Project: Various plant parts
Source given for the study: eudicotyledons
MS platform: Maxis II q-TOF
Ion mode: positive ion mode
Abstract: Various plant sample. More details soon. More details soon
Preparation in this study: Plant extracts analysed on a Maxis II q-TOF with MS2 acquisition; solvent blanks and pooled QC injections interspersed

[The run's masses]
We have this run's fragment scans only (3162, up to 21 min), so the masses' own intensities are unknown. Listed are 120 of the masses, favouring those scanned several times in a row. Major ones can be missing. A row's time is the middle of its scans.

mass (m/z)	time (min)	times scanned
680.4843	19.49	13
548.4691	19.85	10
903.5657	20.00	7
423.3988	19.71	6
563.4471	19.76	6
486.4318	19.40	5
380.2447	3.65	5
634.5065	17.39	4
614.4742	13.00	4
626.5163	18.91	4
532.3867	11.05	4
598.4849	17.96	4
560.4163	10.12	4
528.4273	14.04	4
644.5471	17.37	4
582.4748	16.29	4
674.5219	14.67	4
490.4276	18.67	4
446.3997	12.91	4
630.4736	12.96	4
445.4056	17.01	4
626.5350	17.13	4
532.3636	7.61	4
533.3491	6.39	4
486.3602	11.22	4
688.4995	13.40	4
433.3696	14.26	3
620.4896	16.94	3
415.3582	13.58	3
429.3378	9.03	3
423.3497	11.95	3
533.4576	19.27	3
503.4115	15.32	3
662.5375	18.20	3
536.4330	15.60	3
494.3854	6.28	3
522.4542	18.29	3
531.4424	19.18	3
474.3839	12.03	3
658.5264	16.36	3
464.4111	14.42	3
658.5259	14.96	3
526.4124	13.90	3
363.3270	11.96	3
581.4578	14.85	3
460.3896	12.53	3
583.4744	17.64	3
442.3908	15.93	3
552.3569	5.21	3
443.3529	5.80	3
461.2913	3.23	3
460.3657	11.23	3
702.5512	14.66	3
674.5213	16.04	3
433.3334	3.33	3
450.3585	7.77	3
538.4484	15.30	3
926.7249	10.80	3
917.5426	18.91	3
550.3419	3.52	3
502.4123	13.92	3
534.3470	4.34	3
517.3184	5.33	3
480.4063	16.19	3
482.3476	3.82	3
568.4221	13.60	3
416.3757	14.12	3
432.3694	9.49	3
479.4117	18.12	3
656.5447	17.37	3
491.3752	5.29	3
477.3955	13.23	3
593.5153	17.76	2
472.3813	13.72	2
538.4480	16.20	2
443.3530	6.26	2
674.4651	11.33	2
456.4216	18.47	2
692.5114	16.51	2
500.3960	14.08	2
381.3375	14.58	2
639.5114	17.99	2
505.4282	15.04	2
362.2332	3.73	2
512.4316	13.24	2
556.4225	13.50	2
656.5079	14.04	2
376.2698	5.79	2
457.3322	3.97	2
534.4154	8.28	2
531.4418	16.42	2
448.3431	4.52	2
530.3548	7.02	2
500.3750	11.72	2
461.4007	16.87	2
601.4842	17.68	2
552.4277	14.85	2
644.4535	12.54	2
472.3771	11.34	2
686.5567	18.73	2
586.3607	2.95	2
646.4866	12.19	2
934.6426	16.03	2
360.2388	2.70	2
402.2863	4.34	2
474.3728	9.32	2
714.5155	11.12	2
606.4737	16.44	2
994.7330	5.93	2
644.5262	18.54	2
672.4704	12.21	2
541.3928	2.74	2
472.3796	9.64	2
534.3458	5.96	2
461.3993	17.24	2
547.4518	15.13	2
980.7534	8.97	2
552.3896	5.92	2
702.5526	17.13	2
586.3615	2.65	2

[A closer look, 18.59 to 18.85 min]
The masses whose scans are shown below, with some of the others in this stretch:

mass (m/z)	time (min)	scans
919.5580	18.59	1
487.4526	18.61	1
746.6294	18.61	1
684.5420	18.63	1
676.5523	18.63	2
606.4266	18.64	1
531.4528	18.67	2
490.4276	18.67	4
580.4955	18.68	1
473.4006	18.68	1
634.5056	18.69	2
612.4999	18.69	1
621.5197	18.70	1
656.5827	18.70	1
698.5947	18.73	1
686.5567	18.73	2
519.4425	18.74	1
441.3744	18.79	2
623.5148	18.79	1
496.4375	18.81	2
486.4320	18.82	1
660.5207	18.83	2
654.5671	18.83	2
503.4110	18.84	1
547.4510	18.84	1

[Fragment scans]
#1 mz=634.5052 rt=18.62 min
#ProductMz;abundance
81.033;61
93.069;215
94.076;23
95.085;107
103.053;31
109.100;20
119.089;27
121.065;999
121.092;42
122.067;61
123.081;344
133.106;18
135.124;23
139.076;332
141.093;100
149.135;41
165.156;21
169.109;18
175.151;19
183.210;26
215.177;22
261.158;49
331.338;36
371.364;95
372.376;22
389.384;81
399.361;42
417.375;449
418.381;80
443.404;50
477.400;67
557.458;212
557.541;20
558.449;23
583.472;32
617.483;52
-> Ion formula probably C38H68NO6+. (p = 0.58).
Peak formulas, by exact mass: 617.483 = C38H65O6+ loss of NH3; 557.458 = C36H61O4+ loss of C2H7NO2; 417.375 = C28H49O2+; 399.361 = C28H47O+; 139.076 = C8H11O2+; 123.081 = C8H11O+; 121.065 = C8H9O+; 95.085 = C7H11+

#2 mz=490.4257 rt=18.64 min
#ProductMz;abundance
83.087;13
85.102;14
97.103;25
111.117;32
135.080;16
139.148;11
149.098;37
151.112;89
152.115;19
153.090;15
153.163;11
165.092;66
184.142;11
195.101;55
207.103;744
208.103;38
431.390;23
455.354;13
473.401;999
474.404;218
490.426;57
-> Likely alpha-TOCHOPHERYL ACETATE, CC(=O)Oc1c(C)c(C)c2c(c1C)CCC(C)(CCCC(C)CCCC(C)CCCC(C)C)O2 or a close isomer (C31H52O3, [M+NH4]+). (p = 0.77). Likely class: Prenol lipids.
Peak formulas, by exact mass: 490.426 = C31H56NO3+ precursor; 473.401 = C31H53O3+ loss of NH3; 207.103 = C12H15O3+; 165.092 = C10H13O2+; 151.112 = C10H15O+

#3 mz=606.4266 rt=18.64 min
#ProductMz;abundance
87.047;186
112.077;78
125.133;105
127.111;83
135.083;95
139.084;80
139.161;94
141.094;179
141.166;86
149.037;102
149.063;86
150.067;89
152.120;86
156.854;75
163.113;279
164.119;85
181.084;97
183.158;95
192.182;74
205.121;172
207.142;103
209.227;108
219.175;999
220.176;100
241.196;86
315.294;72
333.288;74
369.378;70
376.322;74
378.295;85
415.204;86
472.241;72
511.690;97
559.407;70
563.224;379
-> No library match. No confident formula. Small ions: 163.113 C11H15O+, 125.133 C9H17+, 112.077 C6H10NO+.

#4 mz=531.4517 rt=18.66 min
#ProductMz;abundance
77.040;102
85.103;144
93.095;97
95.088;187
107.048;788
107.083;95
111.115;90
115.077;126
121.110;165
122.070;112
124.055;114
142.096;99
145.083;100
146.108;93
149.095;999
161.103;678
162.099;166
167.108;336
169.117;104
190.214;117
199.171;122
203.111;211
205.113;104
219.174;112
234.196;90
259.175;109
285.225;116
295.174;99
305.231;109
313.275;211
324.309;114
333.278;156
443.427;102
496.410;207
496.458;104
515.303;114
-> Ion formula C33H59N2O3+; adduct and structure open. Another ion of the same compound would help confirm this.

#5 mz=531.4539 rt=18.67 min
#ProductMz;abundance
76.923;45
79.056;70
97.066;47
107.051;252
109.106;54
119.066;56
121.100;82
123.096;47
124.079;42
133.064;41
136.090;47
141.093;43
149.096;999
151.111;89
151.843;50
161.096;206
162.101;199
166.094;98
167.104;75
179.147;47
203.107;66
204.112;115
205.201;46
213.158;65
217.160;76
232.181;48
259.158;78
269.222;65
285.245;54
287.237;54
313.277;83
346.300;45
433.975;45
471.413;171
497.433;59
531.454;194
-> Ion formula C33H59N2O3+; adduct and structure open. Another ion of the same compound would help confirm this. (p = 0.97).
Peak formulas, by exact mass: 531.454 = C33H59N2O3+ precursor; 313.277 = C19H37O3+; 287.237 = C20H31O+; 285.245 = C17H33O3+; 269.222 = C15H29N2O2+; 217.160 = C15H21O+; 203.107 = C13H15O2+; 161.096 = C11H13O+; 149.096 = C10H13O+; 133.064 = C9H9O+; 97.066 = C6H9O+

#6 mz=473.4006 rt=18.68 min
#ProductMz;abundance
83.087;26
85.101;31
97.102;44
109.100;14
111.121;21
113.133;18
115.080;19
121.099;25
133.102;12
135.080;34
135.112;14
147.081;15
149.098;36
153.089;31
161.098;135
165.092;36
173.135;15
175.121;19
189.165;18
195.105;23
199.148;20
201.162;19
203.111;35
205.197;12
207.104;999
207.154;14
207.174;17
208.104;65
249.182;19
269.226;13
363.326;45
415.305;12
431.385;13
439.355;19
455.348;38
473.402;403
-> Elutes with scan 2, and the two masses fit one molecule, C31H52O3, as [M+NH4]+ there and [M+H]+ here. The ion is then C31H53O3+.
Possible structures for C31H52O3 [M+H]+ (probability): docosyl 3-(4-hydroxyphenyl)prop-2-enoate, CCCCCCCCCCCCCCCCCCCCCCOC(=O)C=Cc1ccc(O)cc1 33%; not listed 67%
Peak formulas, by exact mass: 473.402 = C31H53O3+ precursor; 363.326 = C24H43O2+; 207.104 = C12H15O3+; 97.102 = C7H13+

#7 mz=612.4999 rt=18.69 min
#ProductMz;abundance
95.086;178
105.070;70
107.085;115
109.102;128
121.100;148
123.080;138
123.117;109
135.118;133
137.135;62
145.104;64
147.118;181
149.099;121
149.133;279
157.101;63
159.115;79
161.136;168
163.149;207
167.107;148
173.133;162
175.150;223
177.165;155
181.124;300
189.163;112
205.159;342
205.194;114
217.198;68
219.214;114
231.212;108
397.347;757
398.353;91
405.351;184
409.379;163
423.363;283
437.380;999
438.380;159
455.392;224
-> Ion formula probably C39H66NO4+. (p = 0.76).
Peak formulas, by exact mass: 455.392 = C31H51O2+; 437.380 = C31H49O+; 423.363 = C30H47O+; 405.351 = C30H45+; 397.347 = C28H45O+; 231.212 = C17H27+; 205.159 = C14H21O+; 189.163 = C14H21+; 177.165 = C13H21+; 173.133 = C13H17+; 167.107 = C10H15O2+; 157.101 = C12H13+; 123.080 = C8H11O+; 109.102 = C8H13+; 107.085 = C8H11+; 105.070 = C8H9+; 95.086 = C7H11+

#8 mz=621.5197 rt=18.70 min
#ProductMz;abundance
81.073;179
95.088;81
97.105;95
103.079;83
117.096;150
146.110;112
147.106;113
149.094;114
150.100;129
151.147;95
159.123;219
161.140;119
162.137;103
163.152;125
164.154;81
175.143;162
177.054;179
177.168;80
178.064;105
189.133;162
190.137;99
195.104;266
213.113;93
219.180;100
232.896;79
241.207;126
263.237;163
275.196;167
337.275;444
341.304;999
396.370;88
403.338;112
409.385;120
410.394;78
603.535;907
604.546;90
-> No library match. No confident formula.

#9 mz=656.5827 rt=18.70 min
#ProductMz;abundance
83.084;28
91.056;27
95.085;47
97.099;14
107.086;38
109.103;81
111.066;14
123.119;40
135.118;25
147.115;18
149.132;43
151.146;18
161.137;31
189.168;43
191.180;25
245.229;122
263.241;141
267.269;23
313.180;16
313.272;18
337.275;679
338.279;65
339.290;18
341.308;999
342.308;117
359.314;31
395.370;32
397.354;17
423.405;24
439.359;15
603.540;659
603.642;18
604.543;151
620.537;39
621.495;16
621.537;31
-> Ion formula probably C39H78NO6+.
Peak formulas, by exact mass: 603.540 = C39H71O4+ loss of 2 H2O + NH3; 341.308 = C21H41O3+; 337.275 = C21H37O3+; 95.085 = C7H11+

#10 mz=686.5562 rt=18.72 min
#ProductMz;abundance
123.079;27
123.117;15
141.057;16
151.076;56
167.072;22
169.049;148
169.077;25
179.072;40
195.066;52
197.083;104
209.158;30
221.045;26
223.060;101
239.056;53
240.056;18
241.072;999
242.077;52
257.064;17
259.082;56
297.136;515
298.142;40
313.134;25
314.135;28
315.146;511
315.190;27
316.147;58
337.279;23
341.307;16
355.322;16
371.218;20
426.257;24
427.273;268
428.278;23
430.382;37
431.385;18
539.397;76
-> Ion formula probably C39H76NO8+. (p = 0.59).
Peak formulas, by exact mass: 315.146 = C15H23O7+; 297.136 = C15H21O6+; 259.082 = C11H15O7+; 241.072 = C11H13O6+; 239.056 = C11H11O6+; 223.060 = C11H11O5+; 197.083 = C13H11NO+•; 195.066 = C10H11O4+; 169.049 = C8H9O4+; 151.076 = C9H11O2+

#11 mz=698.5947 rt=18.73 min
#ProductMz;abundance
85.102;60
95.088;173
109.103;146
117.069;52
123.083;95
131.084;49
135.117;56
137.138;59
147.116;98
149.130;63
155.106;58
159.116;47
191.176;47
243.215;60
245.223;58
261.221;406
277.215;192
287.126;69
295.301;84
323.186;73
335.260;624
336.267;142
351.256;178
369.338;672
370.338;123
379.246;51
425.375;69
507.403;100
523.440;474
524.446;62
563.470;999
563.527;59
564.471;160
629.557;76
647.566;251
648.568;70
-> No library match. No confident formula. Small ions: 85.102 C6H13+.

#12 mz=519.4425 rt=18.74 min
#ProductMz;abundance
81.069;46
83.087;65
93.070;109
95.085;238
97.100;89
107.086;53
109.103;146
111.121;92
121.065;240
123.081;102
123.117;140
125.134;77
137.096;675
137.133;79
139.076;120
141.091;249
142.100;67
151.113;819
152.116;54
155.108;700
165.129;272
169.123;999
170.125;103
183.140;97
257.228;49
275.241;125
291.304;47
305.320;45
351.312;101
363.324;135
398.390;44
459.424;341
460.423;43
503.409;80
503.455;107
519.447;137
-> Ion formula probably C33H59O4+. (p = 0.57).
Peak formulas, by exact mass: 519.447 = C33H59O4+ precursor; 503.409 = C32H55O4+ loss of CH4; 459.424 = C31H55O2+ loss of C2H4O2; 305.320 = C22H41+; 257.228 = C19H29+; 169.123 = C10H17O2+; 155.108 = C9H15O2+; 151.113 = C10H15O+; 141.091 = C8H13O2+; 139.076 = C8H11O2+; 137.133 = C10H17+; 137.096 = C9H13O+; 125.134 = C9H17+; 123.081 = C8H11O+; 121.065 = C8H9O+; 109.103 = C8H13+; 107.086 = C8H11+; 95.085 = C7H11+; 93.070 = C7H9+; 83.087 = C6H11+; 81.069 = C6H9+

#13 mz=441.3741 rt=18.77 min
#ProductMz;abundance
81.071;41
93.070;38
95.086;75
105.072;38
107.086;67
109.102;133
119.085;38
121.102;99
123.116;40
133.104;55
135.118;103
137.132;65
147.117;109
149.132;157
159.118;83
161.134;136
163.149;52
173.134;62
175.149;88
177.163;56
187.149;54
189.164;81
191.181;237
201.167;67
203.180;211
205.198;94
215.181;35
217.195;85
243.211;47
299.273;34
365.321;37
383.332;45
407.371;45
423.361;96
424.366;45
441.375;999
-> Ion formula C30H49O2+; adduct and structure open. (p = 1.00).
Peak formulas, by exact mass: 441.375 = C30H49O2+ precursor; 423.361 = C30H47O+ loss of H2O; 383.332 = C27H43O+ loss of C3H6O; 365.321 = C27H41+ loss of C3H8O2; 299.273 = C22H35+; 243.211 = C18H27+; 217.195 = C16H25+; 215.181 = C16H23+; 203.180 = C15H23+; 191.181 = C14H23+; 189.164 = C14H21+; 187.149 = C14H19+; 173.134 = C13H17+; 137.132 = C10H17+; 119.085 = C9H11+; 109.102 = C8H13+; 107.086 = C8H11+; 95.086 = C7H11+; 93.070 = C7H9+; 81.071 = C6H9+

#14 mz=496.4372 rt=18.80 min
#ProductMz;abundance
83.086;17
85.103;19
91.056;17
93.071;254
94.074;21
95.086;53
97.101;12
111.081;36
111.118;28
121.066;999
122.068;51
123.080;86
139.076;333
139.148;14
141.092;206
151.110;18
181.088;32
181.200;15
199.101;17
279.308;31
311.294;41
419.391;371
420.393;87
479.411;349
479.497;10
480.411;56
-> Likely formula C30H54O4 ([M+NH4]+, ion C30H58NO4+). (p = 0.98).
Peak formulas, by exact mass: 479.411 = C30H55O4+ loss of NH3; 419.391 = C28H51O2+ loss of C2H7NO2; 311.294 = C20H39O2+; 141.092 = C8H13O2+; 139.076 = C8H11O2+; 123.080 = C8H11O+; 121.066 = C8H9O+; 95.086 = C7H11+; 93.071 = C7H9+

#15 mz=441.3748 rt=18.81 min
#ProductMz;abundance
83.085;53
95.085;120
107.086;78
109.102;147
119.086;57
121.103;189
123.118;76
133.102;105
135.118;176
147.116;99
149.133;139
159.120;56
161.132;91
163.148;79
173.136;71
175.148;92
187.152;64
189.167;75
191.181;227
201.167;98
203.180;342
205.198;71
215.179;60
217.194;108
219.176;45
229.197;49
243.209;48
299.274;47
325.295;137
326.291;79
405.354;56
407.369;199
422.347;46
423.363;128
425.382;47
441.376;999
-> Ion formula C30H49O2+; adduct and structure open. (p = 1.00).
Peak formulas, by exact mass: 441.376 = C30H49O2+ precursor; 423.363 = C30H47O+ loss of H2O; 405.354 = C30H45+ loss of 2 H2O; 299.274 = C22H35+; 229.197 = C17H25+; 219.176 = C15H23O+; 203.180 = C15H23+; 191.181 = C14H23+; 119.086 = C9H11+; 109.102 = C8H13+; 107.086 = C8H11+; 95.085 = C7H11+; 83.085 = C6H11+

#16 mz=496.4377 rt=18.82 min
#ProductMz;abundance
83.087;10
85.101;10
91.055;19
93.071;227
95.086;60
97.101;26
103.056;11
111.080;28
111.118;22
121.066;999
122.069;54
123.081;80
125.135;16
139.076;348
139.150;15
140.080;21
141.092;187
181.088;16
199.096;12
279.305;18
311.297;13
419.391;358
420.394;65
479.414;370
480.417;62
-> Ion formula C30H58NO4+; adduct and structure open. (p = 0.98).
Peak formulas, by exact mass: 479.414 = C30H55O4+ loss of NH3; 419.391 = C28H51O2+ loss of C2H7NO2; 141.092 = C8H13O2+; 139.076 = C8H11O2+; 123.081 = C8H11O+; 121.066 = C8H9O+; 95.086 = C7H11+; 93.071 = C7H9+

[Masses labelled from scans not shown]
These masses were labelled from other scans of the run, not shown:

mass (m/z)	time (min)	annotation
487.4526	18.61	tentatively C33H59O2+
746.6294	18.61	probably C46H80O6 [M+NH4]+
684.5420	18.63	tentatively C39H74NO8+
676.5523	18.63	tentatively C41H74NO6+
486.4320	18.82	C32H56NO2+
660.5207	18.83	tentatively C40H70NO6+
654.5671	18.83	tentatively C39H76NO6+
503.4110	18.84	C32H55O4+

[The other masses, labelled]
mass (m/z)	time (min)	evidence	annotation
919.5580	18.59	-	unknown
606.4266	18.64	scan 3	unknown
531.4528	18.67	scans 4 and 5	probably C33H59N2O3+
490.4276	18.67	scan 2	likely alpha-TOCHOPHERYL ACETATE or an isomer, C31H52O3 [M+NH4]+
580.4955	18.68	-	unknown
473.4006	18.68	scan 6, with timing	probably [M+H]+ of the molecule that gives 490.4276 (likely alpha-TOCHOPHERYL ACETATE or an isomer)
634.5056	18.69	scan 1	tentatively C38H68NO6+
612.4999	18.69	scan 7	tentatively C39H66NO4+
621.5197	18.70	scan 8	unknown
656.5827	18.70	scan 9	tentatively C39H78NO6+
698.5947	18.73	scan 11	unknown
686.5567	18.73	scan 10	tentatively C39H76NO8+
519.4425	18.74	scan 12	tentatively C33H59O4+
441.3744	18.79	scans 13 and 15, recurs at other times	C30H49O2+ (perhaps background, or a peak's tail)
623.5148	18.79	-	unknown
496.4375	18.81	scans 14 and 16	probably C30H54O4 [M+NH4]+
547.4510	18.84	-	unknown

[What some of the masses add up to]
- At 18.67 min, 2 masses probably come from one molecule, likely alpha-TOCHOPHERYL ACETATE or an isomer (C31H52O3): 490.4276 [M+NH4]+ and 473.4006 [M+H]+.